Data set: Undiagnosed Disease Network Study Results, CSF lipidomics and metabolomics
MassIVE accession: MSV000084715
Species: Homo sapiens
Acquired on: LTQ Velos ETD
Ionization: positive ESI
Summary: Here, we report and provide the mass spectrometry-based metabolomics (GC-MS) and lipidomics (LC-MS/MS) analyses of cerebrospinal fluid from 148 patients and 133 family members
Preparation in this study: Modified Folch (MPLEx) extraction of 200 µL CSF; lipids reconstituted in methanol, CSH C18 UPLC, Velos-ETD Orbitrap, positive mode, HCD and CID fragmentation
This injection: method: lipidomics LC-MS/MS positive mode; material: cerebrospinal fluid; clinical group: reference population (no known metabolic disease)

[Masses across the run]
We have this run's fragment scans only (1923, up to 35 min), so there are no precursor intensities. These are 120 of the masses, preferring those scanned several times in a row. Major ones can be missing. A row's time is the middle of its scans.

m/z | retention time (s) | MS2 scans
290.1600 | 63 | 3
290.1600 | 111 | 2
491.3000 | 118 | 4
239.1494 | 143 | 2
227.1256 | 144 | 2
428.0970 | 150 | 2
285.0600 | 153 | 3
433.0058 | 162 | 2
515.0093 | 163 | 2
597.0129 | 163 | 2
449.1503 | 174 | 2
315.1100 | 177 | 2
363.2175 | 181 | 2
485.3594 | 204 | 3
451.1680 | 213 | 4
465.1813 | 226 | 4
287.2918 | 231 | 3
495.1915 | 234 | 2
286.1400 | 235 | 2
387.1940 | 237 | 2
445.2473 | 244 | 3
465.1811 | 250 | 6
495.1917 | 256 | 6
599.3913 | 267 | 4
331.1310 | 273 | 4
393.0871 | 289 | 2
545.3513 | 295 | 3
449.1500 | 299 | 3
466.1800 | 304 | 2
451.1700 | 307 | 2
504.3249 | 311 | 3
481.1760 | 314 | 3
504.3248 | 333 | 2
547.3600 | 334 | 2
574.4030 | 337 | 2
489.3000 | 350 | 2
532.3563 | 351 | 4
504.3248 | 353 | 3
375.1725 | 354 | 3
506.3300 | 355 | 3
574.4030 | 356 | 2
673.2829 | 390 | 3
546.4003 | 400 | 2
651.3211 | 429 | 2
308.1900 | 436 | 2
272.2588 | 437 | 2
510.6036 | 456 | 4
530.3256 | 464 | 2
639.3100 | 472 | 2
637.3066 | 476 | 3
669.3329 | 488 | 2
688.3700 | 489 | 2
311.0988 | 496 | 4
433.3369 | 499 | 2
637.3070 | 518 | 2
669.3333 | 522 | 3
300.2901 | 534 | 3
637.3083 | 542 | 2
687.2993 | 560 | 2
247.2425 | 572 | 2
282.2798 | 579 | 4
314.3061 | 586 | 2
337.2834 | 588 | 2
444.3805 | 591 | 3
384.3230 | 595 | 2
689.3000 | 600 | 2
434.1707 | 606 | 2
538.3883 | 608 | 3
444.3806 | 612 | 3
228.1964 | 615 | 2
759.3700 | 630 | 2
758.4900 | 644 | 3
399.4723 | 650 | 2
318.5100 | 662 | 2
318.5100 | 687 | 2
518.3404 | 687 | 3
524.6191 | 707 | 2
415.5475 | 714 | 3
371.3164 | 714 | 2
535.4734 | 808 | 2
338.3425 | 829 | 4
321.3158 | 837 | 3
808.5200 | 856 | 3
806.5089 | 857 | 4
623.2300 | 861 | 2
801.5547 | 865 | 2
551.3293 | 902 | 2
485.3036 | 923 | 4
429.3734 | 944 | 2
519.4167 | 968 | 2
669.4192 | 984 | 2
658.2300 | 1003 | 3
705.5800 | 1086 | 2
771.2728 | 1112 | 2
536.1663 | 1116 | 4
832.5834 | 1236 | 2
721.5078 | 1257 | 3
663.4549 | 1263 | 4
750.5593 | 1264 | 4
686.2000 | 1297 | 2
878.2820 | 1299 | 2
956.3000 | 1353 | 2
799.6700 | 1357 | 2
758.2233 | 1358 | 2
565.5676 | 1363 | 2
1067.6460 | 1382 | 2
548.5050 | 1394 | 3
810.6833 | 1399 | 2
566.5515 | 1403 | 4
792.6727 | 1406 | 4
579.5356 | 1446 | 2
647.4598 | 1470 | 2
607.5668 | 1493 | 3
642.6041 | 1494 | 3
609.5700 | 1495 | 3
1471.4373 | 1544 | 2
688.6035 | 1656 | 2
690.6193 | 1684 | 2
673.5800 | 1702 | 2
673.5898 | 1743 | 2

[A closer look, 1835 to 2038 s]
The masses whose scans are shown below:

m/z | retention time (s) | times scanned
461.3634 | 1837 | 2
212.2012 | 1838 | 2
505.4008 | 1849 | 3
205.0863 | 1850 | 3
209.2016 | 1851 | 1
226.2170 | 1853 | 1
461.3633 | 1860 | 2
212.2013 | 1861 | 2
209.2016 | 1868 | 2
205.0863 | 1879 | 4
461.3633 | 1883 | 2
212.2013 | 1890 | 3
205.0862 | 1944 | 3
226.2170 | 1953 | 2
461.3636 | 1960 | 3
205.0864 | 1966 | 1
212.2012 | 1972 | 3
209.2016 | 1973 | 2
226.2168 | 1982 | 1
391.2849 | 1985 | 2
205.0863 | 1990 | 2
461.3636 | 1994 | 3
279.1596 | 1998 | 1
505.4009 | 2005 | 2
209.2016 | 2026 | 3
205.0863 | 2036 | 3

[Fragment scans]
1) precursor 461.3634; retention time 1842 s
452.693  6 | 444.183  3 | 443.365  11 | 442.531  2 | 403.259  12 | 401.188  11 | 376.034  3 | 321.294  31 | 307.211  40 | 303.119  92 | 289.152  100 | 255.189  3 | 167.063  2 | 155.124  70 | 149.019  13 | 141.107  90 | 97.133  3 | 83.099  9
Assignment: Best ion formula, uncertain: C29H49O4+. Another ion of the same compound would help confirm this. Some main peaks are unassigned, so the spectrum may be mixed.

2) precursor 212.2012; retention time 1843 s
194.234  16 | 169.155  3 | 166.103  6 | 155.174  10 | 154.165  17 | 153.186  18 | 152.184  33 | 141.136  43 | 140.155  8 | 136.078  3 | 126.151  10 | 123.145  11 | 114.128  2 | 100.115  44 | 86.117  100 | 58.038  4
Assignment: Best ion formula, uncertain: C13H26NO+. Some main peaks are unassigned, so the spectrum may be mixed.

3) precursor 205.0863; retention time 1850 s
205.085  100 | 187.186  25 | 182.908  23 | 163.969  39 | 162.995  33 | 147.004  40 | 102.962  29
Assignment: Best ion formula, uncertain: C12H13O3+.

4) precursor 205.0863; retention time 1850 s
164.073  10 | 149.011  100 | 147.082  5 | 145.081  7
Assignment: Best ion formula, uncertain: C12H13O3+. A better scan would help confirm this. Some main peaks are unassigned, so the spectrum may be mixed.

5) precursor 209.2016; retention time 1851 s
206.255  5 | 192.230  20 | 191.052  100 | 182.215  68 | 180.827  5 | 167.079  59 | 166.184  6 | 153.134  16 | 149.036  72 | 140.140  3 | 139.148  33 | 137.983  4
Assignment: Ion formula C13H25N2+; adduct and structure open. A better scan would help confirm this. Some main peaks are unassigned, so the spectrum may be mixed.

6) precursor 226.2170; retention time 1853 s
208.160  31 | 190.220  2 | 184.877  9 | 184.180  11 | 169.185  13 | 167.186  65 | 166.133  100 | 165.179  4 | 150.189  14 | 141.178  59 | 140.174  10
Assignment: Best ion formula, uncertain: C14H28NO+. A better scan would help confirm this. Some main peaks are unassigned, so the spectrum may be mixed.

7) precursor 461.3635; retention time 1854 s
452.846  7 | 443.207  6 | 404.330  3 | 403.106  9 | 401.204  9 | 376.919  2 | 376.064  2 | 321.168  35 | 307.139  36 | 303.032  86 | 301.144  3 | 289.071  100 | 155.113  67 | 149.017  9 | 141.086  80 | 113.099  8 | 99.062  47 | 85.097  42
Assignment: Best ion formula, uncertain: C29H49O4+. Another ion of the same compound would help confirm this. Some main peaks are unassigned, so the spectrum may be mixed.

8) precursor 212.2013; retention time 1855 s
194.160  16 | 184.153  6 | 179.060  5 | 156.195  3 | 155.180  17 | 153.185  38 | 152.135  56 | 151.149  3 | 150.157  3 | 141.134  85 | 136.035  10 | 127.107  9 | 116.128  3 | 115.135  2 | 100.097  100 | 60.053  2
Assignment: Best ion formula, uncertain: C13H26NO+. Some main peaks are unassigned, so the spectrum may be mixed.

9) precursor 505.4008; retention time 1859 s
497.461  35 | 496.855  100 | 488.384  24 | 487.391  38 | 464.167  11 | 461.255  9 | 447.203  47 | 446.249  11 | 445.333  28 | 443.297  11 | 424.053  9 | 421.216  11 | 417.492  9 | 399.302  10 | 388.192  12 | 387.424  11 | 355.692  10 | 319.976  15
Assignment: Best ion formula, uncertain: C30H53N2O4+. A better scan would help confirm this.

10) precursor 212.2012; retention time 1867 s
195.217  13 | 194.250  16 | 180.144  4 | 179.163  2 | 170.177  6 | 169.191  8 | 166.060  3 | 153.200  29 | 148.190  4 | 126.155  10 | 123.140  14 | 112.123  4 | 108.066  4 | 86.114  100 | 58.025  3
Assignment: Best ion formula, uncertain: C13H26NO+. A better scan would help confirm this. Some main peaks are unassigned, so the spectrum may be mixed.

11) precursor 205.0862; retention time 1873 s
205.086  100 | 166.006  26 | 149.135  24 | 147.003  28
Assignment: Best ion formula, uncertain: C12H13O3+.

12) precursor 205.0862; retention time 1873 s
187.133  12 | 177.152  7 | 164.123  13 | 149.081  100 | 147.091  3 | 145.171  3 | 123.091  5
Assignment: Best ion formula, uncertain: C12H13O3+. A better scan would help confirm this. Some main peaks are unassigned, so the spectrum may be mixed.

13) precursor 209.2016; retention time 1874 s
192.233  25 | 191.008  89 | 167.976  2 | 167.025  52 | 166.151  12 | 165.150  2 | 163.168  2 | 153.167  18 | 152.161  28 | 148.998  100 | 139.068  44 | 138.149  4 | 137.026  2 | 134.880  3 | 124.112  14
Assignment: Best ion formula, uncertain: C13H25N2+. A better scan would help confirm this. Some main peaks are unassigned, so the spectrum may be mixed.

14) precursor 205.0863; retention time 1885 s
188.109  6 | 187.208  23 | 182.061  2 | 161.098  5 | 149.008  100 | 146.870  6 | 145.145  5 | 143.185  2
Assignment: Best ion formula, uncertain: C12H13O3+. Some main peaks are unassigned, so the spectrum may be mixed.

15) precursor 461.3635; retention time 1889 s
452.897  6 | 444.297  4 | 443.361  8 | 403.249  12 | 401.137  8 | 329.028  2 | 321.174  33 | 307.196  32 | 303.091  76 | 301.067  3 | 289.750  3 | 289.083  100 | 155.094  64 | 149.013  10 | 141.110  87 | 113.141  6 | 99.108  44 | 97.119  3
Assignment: Best ion formula, uncertain: C29H49O4+. Another ion of the same compound would help confirm this. Some main peaks are unassigned, so the spectrum may be mixed.

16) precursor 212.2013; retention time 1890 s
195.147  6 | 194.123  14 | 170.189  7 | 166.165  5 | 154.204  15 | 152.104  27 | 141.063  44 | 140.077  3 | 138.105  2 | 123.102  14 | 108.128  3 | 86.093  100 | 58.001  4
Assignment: Best ion formula, uncertain: C13H26NO+. Some main peaks are unassigned, so the spectrum may be mixed.

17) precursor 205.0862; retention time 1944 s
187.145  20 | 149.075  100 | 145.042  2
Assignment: Best ion formula, uncertain: C12H13O3+. A better scan would help confirm this. Some main peaks are unassigned, so the spectrum may be mixed.

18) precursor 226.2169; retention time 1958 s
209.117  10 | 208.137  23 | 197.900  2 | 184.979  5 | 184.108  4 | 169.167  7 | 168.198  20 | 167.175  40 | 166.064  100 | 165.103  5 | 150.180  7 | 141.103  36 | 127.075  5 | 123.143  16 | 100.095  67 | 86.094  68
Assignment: Best ion formula, uncertain: C14H28NO+. A better scan would help confirm this. Some main peaks are unassigned, so the spectrum may be mixed.

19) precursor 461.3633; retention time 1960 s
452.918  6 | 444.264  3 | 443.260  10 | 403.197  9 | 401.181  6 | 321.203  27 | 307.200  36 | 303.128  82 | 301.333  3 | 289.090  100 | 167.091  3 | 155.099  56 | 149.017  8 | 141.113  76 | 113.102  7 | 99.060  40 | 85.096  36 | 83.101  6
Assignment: Best ion formula, uncertain: C29H49O4+. Another ion of the same compound would help confirm this. Some main peaks are unassigned, so the spectrum may be mixed.

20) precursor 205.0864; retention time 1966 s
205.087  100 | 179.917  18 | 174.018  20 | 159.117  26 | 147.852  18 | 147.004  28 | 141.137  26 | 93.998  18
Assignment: Best ion formula, uncertain: C12H13O3+. A better scan would help confirm this.

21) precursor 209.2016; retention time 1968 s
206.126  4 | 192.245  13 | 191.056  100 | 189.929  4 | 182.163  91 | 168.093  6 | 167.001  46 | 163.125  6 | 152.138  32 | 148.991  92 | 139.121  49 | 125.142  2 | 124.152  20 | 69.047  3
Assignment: Ion formula C13H25N2+; adduct and structure open. A better scan would help confirm this. Some main peaks are unassigned, so the spectrum may be mixed.

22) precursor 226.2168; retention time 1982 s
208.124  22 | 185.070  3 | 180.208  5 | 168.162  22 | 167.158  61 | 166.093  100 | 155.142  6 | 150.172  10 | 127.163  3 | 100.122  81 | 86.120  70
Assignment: Best ion formula, uncertain: C14H28NO+. A better scan would help confirm this. Some main peaks are unassigned, so the spectrum may be mixed.

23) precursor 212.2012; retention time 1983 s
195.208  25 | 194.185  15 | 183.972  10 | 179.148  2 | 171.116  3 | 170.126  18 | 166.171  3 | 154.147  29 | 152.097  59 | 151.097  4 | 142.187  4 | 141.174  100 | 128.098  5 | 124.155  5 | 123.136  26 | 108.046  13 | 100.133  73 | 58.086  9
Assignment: Best ion formula, uncertain: C13H26NO+. Some main peaks are unassigned, so the spectrum may be mixed.

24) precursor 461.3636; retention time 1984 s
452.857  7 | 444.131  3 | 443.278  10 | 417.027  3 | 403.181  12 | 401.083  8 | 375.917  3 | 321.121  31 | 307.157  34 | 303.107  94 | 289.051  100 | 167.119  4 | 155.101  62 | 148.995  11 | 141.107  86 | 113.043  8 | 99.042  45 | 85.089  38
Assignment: Best ion formula, uncertain: C29H49O4+. Another ion of the same compound would help confirm this. Some main peaks are unassigned, so the spectrum may be mixed.

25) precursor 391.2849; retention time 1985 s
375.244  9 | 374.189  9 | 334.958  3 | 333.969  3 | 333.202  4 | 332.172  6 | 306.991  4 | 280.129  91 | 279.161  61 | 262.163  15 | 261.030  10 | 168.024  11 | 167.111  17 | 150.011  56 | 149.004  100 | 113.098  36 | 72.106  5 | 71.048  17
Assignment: Best ion formula, uncertain: C24H39O4+. Some main peaks are unassigned, so the spectrum may be mixed.

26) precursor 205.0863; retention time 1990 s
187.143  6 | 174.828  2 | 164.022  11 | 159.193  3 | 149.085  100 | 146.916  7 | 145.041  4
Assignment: Best ion formula, uncertain: C12H13O3+. A better scan would help confirm this. Some main peaks are unassigned, so the spectrum may be mixed.

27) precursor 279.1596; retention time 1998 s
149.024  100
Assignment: Ion C16H23O4+, likely [M+H]+ of C16H22O4; structure open.
Fragment ions: 149.024 C8H5O3+

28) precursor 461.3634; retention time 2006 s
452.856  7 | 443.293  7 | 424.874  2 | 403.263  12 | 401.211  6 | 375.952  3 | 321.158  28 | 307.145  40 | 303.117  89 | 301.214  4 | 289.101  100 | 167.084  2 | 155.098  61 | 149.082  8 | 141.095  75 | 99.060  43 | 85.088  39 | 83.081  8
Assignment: Best ion formula, uncertain: C29H49O4+. Another ion of the same compound would help confirm this. Some main peaks are unassigned, so the spectrum may be mixed.

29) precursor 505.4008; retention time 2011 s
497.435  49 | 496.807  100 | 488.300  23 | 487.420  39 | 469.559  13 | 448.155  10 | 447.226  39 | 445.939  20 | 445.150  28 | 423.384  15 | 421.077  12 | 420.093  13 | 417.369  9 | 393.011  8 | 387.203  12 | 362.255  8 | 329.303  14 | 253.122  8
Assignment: Best ion formula, uncertain: C30H53N2O4+. A better scan would help confirm this. Some main peaks are unassigned, so the spectrum may be mixed.

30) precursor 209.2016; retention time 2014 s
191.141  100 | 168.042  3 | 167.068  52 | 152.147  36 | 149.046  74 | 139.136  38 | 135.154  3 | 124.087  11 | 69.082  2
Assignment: Not annotated.

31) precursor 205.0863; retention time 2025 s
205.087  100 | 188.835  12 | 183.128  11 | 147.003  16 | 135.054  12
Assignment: Best ion formula, uncertain: C12H13O3+.

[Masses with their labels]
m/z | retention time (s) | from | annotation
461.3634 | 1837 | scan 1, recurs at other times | tentatively C29H49O4+ (the spectrum may be mixed) (perhaps background, or a peak's tail)
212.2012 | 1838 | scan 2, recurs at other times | tentatively C13H26NO+ (the spectrum may be mixed) (perhaps background, or a peak's tail)
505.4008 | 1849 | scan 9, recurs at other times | tentatively C30H53N2O4+ (perhaps background, or a peak's tail)
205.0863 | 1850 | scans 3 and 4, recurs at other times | tentatively C12H13O3+ (perhaps background, or a peak's tail)
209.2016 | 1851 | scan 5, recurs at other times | probably C13H25N2+ (the spectrum may be mixed) (perhaps background, or a peak's tail)
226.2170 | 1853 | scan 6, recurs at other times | tentatively C14H28NO+ (the spectrum may be mixed) (perhaps background, or a peak's tail)
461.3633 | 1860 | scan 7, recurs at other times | tentatively C29H49O4+ (the spectrum may be mixed) (perhaps background, or a peak's tail)
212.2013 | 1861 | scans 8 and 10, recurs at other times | tentatively C13H26NO+ (the spectrum may be mixed) (perhaps background, or a peak's tail)
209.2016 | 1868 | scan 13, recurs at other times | tentatively C13H25N2+ (the spectrum may be mixed) (perhaps background, or a peak's tail)
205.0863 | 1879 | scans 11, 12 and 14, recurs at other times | tentatively C12H13O3+ (perhaps background, or a peak's tail)
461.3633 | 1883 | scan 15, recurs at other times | tentatively C29H49O4+ (the spectrum may be mixed) (perhaps background, or a peak's tail)
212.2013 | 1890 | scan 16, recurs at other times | tentatively C13H26NO+ (the spectrum may be mixed) (perhaps background, or a peak's tail)
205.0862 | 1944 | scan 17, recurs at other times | tentatively C12H13O3+ (the spectrum may be mixed) (perhaps background, or a peak's tail)
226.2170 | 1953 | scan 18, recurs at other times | tentatively C14H28NO+ (the spectrum may be mixed) (perhaps background, or a peak's tail)
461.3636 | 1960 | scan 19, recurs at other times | tentatively C29H49O4+ (the spectrum may be mixed) (perhaps background, or a peak's tail)
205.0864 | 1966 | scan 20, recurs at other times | tentatively C12H13O3+ (perhaps background, or a peak's tail)
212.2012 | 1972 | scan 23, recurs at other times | tentatively C13H26NO+ (the spectrum may be mixed) (perhaps background, or a peak's tail)
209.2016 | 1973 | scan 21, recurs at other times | probably C13H25N2+ (the spectrum may be mixed) (perhaps background, or a peak's tail)
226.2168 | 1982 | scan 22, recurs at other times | tentatively C14H28NO+ (the spectrum may be mixed) (perhaps background, or a peak's tail)
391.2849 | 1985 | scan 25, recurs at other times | tentatively C24H39O4+ (the spectrum may be mixed) (perhaps background, or a peak's tail)
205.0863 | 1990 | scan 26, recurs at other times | tentatively C12H13O3+ (the spectrum may be mixed) (perhaps background, or a peak's tail)
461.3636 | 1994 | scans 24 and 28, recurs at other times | tentatively C29H49O4+ (the spectrum may be mixed) (perhaps background, or a peak's tail)
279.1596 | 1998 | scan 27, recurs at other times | probably C16H22O4 [M+H]+ (perhaps background, or a peak's tail)
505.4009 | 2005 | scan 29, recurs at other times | tentatively C30H53N2O4+ (the spectrum may be mixed) (perhaps background, or a peak's tail)
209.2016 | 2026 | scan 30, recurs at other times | unknown (perhaps background, or a peak's tail)
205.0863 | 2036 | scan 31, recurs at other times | tentatively C12H13O3+ (perhaps background, or a peak's tail)